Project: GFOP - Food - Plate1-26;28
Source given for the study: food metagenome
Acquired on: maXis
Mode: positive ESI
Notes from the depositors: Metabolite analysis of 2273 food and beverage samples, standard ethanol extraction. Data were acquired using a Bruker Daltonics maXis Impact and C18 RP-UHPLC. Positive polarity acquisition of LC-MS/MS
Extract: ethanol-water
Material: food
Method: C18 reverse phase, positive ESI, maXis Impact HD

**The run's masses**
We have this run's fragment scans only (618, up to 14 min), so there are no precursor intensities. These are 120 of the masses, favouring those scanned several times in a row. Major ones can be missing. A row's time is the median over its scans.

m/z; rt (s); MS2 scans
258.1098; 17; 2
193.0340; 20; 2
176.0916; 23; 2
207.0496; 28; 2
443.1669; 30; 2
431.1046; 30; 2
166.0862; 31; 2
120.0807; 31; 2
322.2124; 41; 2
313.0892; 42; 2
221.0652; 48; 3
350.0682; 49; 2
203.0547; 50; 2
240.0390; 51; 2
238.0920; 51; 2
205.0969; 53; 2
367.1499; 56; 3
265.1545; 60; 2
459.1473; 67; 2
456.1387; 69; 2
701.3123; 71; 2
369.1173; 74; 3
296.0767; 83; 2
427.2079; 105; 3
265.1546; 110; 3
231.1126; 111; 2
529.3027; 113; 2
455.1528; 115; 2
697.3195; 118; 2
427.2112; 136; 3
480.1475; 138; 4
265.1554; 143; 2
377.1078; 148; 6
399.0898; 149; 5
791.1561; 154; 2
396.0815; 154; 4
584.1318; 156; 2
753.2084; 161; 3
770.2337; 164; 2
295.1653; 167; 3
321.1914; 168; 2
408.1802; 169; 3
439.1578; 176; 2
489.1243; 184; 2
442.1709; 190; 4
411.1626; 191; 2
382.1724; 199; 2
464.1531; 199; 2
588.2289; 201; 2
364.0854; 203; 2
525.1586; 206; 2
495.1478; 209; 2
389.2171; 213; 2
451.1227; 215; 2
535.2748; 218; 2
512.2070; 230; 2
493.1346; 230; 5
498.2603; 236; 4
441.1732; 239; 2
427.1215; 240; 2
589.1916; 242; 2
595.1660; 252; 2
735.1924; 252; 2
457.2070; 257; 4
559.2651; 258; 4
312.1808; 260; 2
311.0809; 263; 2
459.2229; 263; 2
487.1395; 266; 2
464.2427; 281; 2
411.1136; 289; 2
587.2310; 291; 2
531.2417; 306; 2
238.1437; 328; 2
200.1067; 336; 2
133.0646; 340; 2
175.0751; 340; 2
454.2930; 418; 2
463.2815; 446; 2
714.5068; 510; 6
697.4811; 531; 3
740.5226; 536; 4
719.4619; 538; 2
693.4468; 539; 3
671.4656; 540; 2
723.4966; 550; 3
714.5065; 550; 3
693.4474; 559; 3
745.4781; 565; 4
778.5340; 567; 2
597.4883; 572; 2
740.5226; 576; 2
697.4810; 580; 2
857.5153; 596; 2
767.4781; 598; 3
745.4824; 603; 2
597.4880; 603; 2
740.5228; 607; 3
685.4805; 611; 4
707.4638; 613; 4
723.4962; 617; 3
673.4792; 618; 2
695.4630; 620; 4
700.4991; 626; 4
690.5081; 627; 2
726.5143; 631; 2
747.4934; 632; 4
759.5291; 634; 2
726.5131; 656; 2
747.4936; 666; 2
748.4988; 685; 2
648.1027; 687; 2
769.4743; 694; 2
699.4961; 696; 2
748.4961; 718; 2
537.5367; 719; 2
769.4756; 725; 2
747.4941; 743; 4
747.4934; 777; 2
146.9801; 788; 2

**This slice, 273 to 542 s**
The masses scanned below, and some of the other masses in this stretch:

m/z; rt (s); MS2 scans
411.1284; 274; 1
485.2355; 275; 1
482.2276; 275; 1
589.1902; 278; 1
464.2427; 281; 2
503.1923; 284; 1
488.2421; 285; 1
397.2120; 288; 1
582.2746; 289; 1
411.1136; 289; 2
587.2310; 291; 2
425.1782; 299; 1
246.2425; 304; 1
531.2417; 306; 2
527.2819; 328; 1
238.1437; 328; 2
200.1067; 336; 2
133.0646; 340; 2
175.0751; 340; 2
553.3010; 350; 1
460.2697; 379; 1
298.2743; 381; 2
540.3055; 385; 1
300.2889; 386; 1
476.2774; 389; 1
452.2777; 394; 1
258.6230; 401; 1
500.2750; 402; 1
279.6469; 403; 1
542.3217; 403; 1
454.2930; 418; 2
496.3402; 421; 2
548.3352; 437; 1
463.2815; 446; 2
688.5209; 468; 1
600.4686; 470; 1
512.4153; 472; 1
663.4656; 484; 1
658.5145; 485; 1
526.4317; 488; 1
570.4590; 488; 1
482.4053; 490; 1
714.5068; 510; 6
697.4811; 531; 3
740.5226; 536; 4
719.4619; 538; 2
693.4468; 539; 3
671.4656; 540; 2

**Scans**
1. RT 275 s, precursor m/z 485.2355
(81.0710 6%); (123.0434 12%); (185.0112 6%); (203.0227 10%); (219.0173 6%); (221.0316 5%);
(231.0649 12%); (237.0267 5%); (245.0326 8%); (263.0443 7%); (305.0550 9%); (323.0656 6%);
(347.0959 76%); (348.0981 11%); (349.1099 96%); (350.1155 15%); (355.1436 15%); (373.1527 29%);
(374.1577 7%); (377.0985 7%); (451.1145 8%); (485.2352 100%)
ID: Best ion formula, uncertain: C24H37O10+. This scan alone may not settle the call.

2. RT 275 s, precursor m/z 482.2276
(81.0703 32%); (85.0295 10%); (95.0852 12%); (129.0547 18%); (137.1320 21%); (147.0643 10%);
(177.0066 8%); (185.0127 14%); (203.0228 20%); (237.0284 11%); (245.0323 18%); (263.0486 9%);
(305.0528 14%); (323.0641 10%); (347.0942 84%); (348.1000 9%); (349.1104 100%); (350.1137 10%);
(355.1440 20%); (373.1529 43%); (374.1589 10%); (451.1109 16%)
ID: Small ions: 137.1320 C10H17+, 129.0547 C6H9O3+, 95.0852 C7H11+, 81.0703 C6H9+. Formula: undetermined. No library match.

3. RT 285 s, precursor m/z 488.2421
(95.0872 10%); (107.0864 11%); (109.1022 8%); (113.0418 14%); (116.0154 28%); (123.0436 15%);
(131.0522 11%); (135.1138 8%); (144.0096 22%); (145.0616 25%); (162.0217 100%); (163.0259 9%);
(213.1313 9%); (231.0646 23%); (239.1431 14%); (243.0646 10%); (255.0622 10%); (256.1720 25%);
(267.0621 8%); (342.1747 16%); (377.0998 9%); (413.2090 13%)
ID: Best ion formula, uncertain: C22H38N3O7S+. Estimated probability 0.54.
Assigned peaks: 113.0418 C6H9S+; 116.0154 C4H6NOS+; 123.0436 C7H7O2+; 131.0522 C6H11OS+; 145.0616 C5H9N2O3+; 162.0217 C5H8NO3S+; 213.1313 C12H21OS+; 256.1720 C14H26NOS+; 267.0621 C11H11N2O6+; 342.1747 C20H26N2OS+•; 413.2090 C20H33N2O5S+ (C2H5NO2 lost)

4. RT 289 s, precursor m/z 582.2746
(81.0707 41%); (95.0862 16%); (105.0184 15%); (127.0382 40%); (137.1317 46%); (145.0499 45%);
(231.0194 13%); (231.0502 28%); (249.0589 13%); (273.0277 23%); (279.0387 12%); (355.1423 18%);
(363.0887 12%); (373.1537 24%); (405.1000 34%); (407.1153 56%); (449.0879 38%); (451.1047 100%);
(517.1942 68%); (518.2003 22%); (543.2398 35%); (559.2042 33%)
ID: The ion is C25H44NO14+. This ion alone may not settle the call.

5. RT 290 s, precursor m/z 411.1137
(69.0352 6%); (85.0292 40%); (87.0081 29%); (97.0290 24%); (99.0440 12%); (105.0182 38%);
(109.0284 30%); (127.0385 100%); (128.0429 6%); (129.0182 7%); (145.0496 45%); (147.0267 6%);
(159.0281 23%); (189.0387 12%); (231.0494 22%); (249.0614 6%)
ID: Best ion formula, uncertain: C15H23O13+. Estimated probability 0.80.
Chance of each structure for C15H24O14 [M+H-H2O]+: O=C(O)CC(=O)OCC1OC(OC2C(CO)OC(O)C(O)C2O)C(O)C(O)C1O (in silico) 0.11; O=C(O)CC(=O)OCC1OC(OCC2OC(O)C(O)C(O)C2O)C(O)C(O)C1O (in silico) 0.06; not listed 0.83
Assigned peaks: 85.0292 C4H5O2+; 87.0081 C3H3O3+; 97.0290 C5H5O2+; 99.0440 C5H7O2+; 105.0182 C3H5O4+; 109.0284 C6H5O2+; 127.0385 C6H7O3+; 129.0182 C5H5O4+; 145.0496 C6H9O4+; 159.0281 C6H7O5+; 189.0387 C7H9O6+; 231.0494 C9H11O7+ (C6H12O6 lost)

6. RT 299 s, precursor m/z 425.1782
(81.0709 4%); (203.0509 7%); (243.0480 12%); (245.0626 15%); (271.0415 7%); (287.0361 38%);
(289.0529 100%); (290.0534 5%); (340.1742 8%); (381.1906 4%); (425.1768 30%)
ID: Best ion formula, uncertain: C19H30NaO9+. This scan alone may not settle the call. Estimated probability 0.73.
Chance of each structure for C19H30O9 [M+Na]+: C=CC(C)(CCC=C(C)C)OC1OC(COC(=O)CC(=O)O)C(O)C(O)C1O 0.08; CC(C)=CCCC(C)=CCOC1OC(COC(=O)CC(=O)O)C(O)C(O)C1O 0.03; not listed 0.89
Assigned peaks: 243.0480 C8H12NaO7+ (C11H18O2 lost); 245.0626 C8H14NaO7+ (C11H16O2 lost); 271.0415 C9H12NaO8+ (C10H18O lost); 287.0361 C9H12NaO9+ (C10H18 lost); 289.0529 C9H14NaO9+ (C10H16 lost); 425.1768 C19H30NaO9+ (precursor)

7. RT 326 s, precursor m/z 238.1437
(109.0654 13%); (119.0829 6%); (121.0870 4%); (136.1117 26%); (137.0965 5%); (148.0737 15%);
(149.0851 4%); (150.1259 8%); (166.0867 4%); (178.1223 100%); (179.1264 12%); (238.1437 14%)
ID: C13H20NO3+; most likely C13H19NO3 as [M+H]+. No structure assigned. Estimated probability 0.89.
Assigned peaks: 109.0654 C7H9O+ (C6H11NO2 lost); 136.1117 C9H14N+ (C4H6O3 lost); 137.0965 C9H13O+ (C4H7NO2 lost); 166.0867 C9H12NO2+ (C4H8O lost); 178.1223 C11H16NO+ (C2H4O2 lost); 238.1437 C13H20NO3+ (precursor)

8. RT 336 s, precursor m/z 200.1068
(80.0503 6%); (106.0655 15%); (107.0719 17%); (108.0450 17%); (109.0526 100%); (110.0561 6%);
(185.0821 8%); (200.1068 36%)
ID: [M+H]+ of C13H13NO; a weak lead is 3-(4-methylanilino)phenol, Cc1ccc(Nc2cccc(O)c2)cc1 or something close to it. Estimated probability 0.51. Class: Benzene and substituted derivatives.
Assigned peaks: 80.0503 C5H6N+ (C8H8O lost); 106.0655 C7H8N+ (C6H6O lost); 107.0719 C7H9N+•; 108.0450 C6H6NO+ (C7H8 lost); 109.0526 C6H7NO+•; 200.1068 C13H14NO+ (precursor)

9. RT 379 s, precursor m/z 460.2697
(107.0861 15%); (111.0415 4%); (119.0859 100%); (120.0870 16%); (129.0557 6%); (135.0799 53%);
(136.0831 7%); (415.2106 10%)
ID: Best ion formula, uncertain: C26H38NO6+. This scan alone may not settle the call. Estimated probability 0.70.
Assigned peaks: 107.0861 C8H11+; 119.0859 C9H11+; 135.0799 C9H11O+; 415.2106 C24H31O6+ (C2H7N lost)

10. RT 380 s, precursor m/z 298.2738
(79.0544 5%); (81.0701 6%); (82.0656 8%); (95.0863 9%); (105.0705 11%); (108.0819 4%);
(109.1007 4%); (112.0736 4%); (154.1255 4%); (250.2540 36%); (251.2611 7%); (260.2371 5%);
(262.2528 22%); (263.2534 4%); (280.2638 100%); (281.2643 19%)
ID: A weak lead: SPB 18:2;O2, C18H35NO2, [M+H]+. Estimated probability 0.60.
Assigned peaks: 79.0544 C6H7+; 81.0701 C6H9+; 82.0656 C5H8N+; 95.0863 C7H11+; 105.0705 C8H9+; 109.1007 C8H13+ (C10H23NO2 lost); 262.2528 C18H32N+ (2 H2O lost); 280.2638 C18H34NO+ (H2O lost)

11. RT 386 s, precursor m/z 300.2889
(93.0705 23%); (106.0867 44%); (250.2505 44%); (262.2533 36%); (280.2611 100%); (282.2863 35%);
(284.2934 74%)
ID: C18H38NO2+; most likely C18H37NO2 as [M+H]+. No structure assigned.

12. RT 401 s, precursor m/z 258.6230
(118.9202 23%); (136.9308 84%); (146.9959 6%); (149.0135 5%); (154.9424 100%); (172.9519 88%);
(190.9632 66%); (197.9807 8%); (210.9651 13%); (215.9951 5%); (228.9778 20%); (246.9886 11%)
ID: Likely inorganic or metal-containing ion. Estimated probability 0.80.

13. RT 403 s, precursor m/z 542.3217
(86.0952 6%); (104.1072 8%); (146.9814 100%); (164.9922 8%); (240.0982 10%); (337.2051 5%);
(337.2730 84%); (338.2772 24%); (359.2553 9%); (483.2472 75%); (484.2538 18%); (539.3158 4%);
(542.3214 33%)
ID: C26H50NNaO7P+; most likely C26H50NO7P as [M+Na]+. No structure assigned. Estimated probability 1.00.
Assigned peaks: 104.1072 C5H14NO+; 146.9814 C2H5NaO4P+; 164.9922 C2H7NaO5P+; 337.2730 C21H37O3+; 359.2553 C21H36NaO3+ (C5H14NO4P lost); 483.2472 C23H41NaO7P+ (C3H9N lost); 542.3214 C26H50NNaO7P+ (precursor)

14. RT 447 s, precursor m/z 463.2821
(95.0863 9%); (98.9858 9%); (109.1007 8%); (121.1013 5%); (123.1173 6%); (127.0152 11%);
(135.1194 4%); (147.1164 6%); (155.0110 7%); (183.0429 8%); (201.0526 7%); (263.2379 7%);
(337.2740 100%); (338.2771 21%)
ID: [M+H]+ of C23H43O7P; a weak lead is CCCCCC=CCC=CCCCCCCCC(=O)OCC(O)COP(=O)(O)OCC or something close to it. Estimated probability 0.53. Class: Glycerophospholipids.
Chance of each structure for C23H43O7P [M+H]+: CCCCCC=CCC=CCCCCCCCC(=O)OCC(O)COP(=O)(O)OCC 0.41; CCCCCC=CCC=CCCCCCCCC(=O)OC(CO)COP(=O)(O)OCC (in silico) 0.05; not listed 0.54
Assigned peaks: 95.0863 C7H11+; 109.1007 C8H13+; 121.1013 C9H13+; 123.1173 C9H15+; 127.0152 C2H8O4P+; 147.1164 C11H15+; 155.0110 C3H8O5P+; 183.0429 C12H7O2+; 201.0526 C5H14O6P+; 337.2740 C21H37O3+ (C2H7O4P lost)

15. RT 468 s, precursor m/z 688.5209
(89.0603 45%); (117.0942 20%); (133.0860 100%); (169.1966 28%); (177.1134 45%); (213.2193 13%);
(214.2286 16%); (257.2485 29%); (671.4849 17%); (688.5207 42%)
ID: C34H74NO12+; most likely C34H70O12 as [M+NH4]+. No structure assigned. Estimated probability 0.84. Class: Organooxygen compounds.
Chance of each structure for C34H70O12 [M+NH4]+: CCCCCCCCCCCCOCCOCCOCCOCCOCCOCCOCCOCCOCCOCCOCCO 0.48; not listed 0.52
Assigned peaks: 89.0603 C4H9O2+; 133.0860 C6H13O3+; 688.5207 C34H74NO12+ (precursor)

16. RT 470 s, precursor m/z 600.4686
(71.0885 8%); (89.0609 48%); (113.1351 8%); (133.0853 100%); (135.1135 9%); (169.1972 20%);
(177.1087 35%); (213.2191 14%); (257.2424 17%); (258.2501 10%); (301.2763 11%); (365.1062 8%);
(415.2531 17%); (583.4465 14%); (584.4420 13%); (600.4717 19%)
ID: The ion is C30H66NO10+. This scan alone may not settle the call.

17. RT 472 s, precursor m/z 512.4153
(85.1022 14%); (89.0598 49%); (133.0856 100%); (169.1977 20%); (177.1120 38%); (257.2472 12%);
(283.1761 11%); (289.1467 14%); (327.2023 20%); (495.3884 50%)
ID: [M+NH4]+ of C26H54O8; a weak lead is Dodecylheptaglycol, CCCCCCCCCCCCOCCOCCOCCOCCOCCOCCOCCO or something close to it. Estimated probability 0.68. Class: Organooxygen compounds.
Assigned peaks: 89.0598 C4H9O2+; 133.0856 C6H13O3+; 177.1120 C8H17O4+; 257.2472 C16H33O2+; 283.1761 C12H27O7+; 327.2023 C14H31O8+ (C12H27N lost); 495.3884 C26H55O8+ (NH3 lost)

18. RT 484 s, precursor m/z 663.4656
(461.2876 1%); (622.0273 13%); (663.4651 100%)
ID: Best ion formula, uncertain: C33H68NaO11+. This ion alone may not settle the call.

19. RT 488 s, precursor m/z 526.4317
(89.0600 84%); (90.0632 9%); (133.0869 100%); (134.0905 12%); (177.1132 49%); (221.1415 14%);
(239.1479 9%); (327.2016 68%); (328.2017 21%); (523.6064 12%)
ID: The ion is C27H60NO8+. This scan alone may not settle the call.

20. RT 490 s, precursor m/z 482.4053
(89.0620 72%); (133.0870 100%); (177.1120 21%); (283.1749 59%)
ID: The ion is C25H56NO7+. This scan alone may not settle the call.

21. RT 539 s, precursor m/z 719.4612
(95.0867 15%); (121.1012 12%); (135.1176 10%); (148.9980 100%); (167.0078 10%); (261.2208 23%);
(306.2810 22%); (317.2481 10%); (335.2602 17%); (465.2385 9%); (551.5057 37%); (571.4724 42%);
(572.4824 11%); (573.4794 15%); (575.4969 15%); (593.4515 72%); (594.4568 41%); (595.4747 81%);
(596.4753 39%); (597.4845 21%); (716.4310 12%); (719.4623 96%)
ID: C39H69NaO8P+; most likely C39H69O8P as [M+Na]+. No structure assigned. Estimated probability 0.75.
Chance of each structure for C39H69O8P [M+Na]+: CCC=CCC=CCC=CCCCCCCCC(=O)OC(COC(=O)CCCCCCCC=CCCCCCC)COP(=O)(O)OCC 0.23; CCC=CCC=CCC=CCC=CCCC(=O)OC(COC(=O)CCCCCCCCCCCCCCCCC)COP(=O)(O)OCC 0.12; CCC=CCC=CCC=CCC=CCCCCCCCCC(=O)OC(COC(=O)CCCCCCCCCCC)COP(=O)(O)OCC 0.08; not listed 0.57
Assigned peaks: 121.1012 C9H13+; 135.1176 C10H15+; 148.9980 C2H7NaO4P+; 167.0078 C2H9NaO5P+; 261.2208 C18H29O+; 317.2481 C21H33O2+; 571.4724 C37H63O4+ (C2H6NaO4P lost); 597.4845 C37H66NaO4+ (C2H3O4P lost); 719.4623 C39H69NaO8P+ (precursor)

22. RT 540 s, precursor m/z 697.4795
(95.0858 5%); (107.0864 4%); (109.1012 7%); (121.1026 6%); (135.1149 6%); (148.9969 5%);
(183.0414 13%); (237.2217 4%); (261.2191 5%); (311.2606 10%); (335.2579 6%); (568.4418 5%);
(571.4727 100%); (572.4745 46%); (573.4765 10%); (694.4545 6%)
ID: [M+H]+ of C39H69O8P; a weak lead is CCC=CCC=CCC=CCCCCCCCC(=O)OC(COC(=O)CCCCCCCC=CCCCCCC)COP(=O)(O)OCC or something close to it. Estimated probability 0.53. Class: Glycerophospholipids.
Chance of each structure for C39H69O8P [M+H]+: CCC=CCC=CCC=CCCCCCCCC(=O)OC(COC(=O)CCCCCCCC=CCCCCCC)COP(=O)(O)OCC 0.21; CCC=CCC=CCC=CCCCCCCCC(=O)OCC(COP(=O)(O)OCC)OC(=O)CCCCCCCC=CCCCCCC (in silico) 0.05; not listed 0.74
Assigned peaks: 95.0858 C7H11+; 107.0864 C8H11+; 109.1012 C8H13+; 183.0414 C5H12O5P+; 237.2217 C16H29O+; 335.2579 C21H35O3+; 571.4727 C37H63O4+ (C2H7O4P lost)

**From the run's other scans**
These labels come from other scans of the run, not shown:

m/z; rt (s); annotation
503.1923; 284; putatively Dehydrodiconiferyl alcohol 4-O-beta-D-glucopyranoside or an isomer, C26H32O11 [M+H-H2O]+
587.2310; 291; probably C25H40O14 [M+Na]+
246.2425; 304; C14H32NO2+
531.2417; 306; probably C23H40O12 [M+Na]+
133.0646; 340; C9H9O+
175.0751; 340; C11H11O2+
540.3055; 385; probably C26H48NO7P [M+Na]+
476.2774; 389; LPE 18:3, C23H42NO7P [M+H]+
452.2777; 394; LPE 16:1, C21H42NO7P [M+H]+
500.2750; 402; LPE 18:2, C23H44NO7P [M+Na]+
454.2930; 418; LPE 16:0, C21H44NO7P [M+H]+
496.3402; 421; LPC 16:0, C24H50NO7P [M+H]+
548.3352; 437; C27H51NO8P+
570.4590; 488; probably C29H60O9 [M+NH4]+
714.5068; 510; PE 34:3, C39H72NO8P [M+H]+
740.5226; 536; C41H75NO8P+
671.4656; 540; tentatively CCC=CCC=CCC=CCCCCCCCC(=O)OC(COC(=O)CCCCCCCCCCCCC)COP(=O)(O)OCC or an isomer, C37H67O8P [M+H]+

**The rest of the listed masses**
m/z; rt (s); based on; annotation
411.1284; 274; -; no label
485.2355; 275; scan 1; tentatively C24H37O10+
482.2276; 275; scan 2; no label
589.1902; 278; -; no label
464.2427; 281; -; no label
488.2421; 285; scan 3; tentatively C22H38N3O7S+
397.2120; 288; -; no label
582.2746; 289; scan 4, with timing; probably [M+NH4]+ of the molecule that gives 587.2310 (C25H40O14)
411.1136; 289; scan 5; tentatively C15H23O13+
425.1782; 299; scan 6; tentatively C19H30NaO9+
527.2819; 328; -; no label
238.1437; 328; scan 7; probably C13H19NO3 [M+H]+
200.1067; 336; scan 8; tentatively 3-(4-methylanilino)phenol or an isomer, C13H13NO [M+H]+
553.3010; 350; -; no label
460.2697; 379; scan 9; tentatively C26H38NO6+
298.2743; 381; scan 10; tentatively SPB 18:2;O2, C18H35NO2 [M+H]+
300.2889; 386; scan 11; probably C18H37NO2 [M+H]+
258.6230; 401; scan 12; probably an inorganic or metal-containing ion
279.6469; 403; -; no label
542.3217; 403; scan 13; probably C26H50NO7P [M+Na]+
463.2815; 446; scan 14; tentatively CCCCCC=CCC=CCCCCCCCC(=O)OCC(O)COP(=O)(O)OCC or an isomer, C23H43O7P [M+H]+
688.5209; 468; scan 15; probably C34H70O12 [M+NH4]+
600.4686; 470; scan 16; probably C30H66NO10+
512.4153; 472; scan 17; tentatively Dodecylheptaglycol or an isomer, C26H54O8 [M+NH4]+, usually a lab contaminant
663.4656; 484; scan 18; tentatively C33H68NaO11+
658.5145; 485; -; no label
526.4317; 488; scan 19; probably C27H60NO8+
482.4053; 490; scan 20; probably C25H56NO7+
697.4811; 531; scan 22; tentatively CCC=CCC=CCC=CCCCCCCCC(=O)OC(COC(=O)CCCCCCCC=CCCCCCC)COP(=O)(O)OCC or an isomer, C39H69O8P [M+H]+
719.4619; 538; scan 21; probably C39H69O8P [M+Na]+
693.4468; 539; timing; probably [M+Na]+ of the molecule that gives 671.4656 (C37H67O8P)

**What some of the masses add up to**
- At 291 s, 2 masses probably come from one molecule, C25H40O14: 587.2310 [M+Na]+ and 582.2746 [M+NH4]+.
- At 540 s, 2 masses probably come from one molecule, tentatively CCC=CCC=CCC=CCCCCCCCC(=O)OC(COC(=O)CCCCCCCCCCCCC)COP(=O)(O)OCC or an isomer (C37H67O8P): 671.4656 [M+H]+ and 693.4468 [M+Na]+.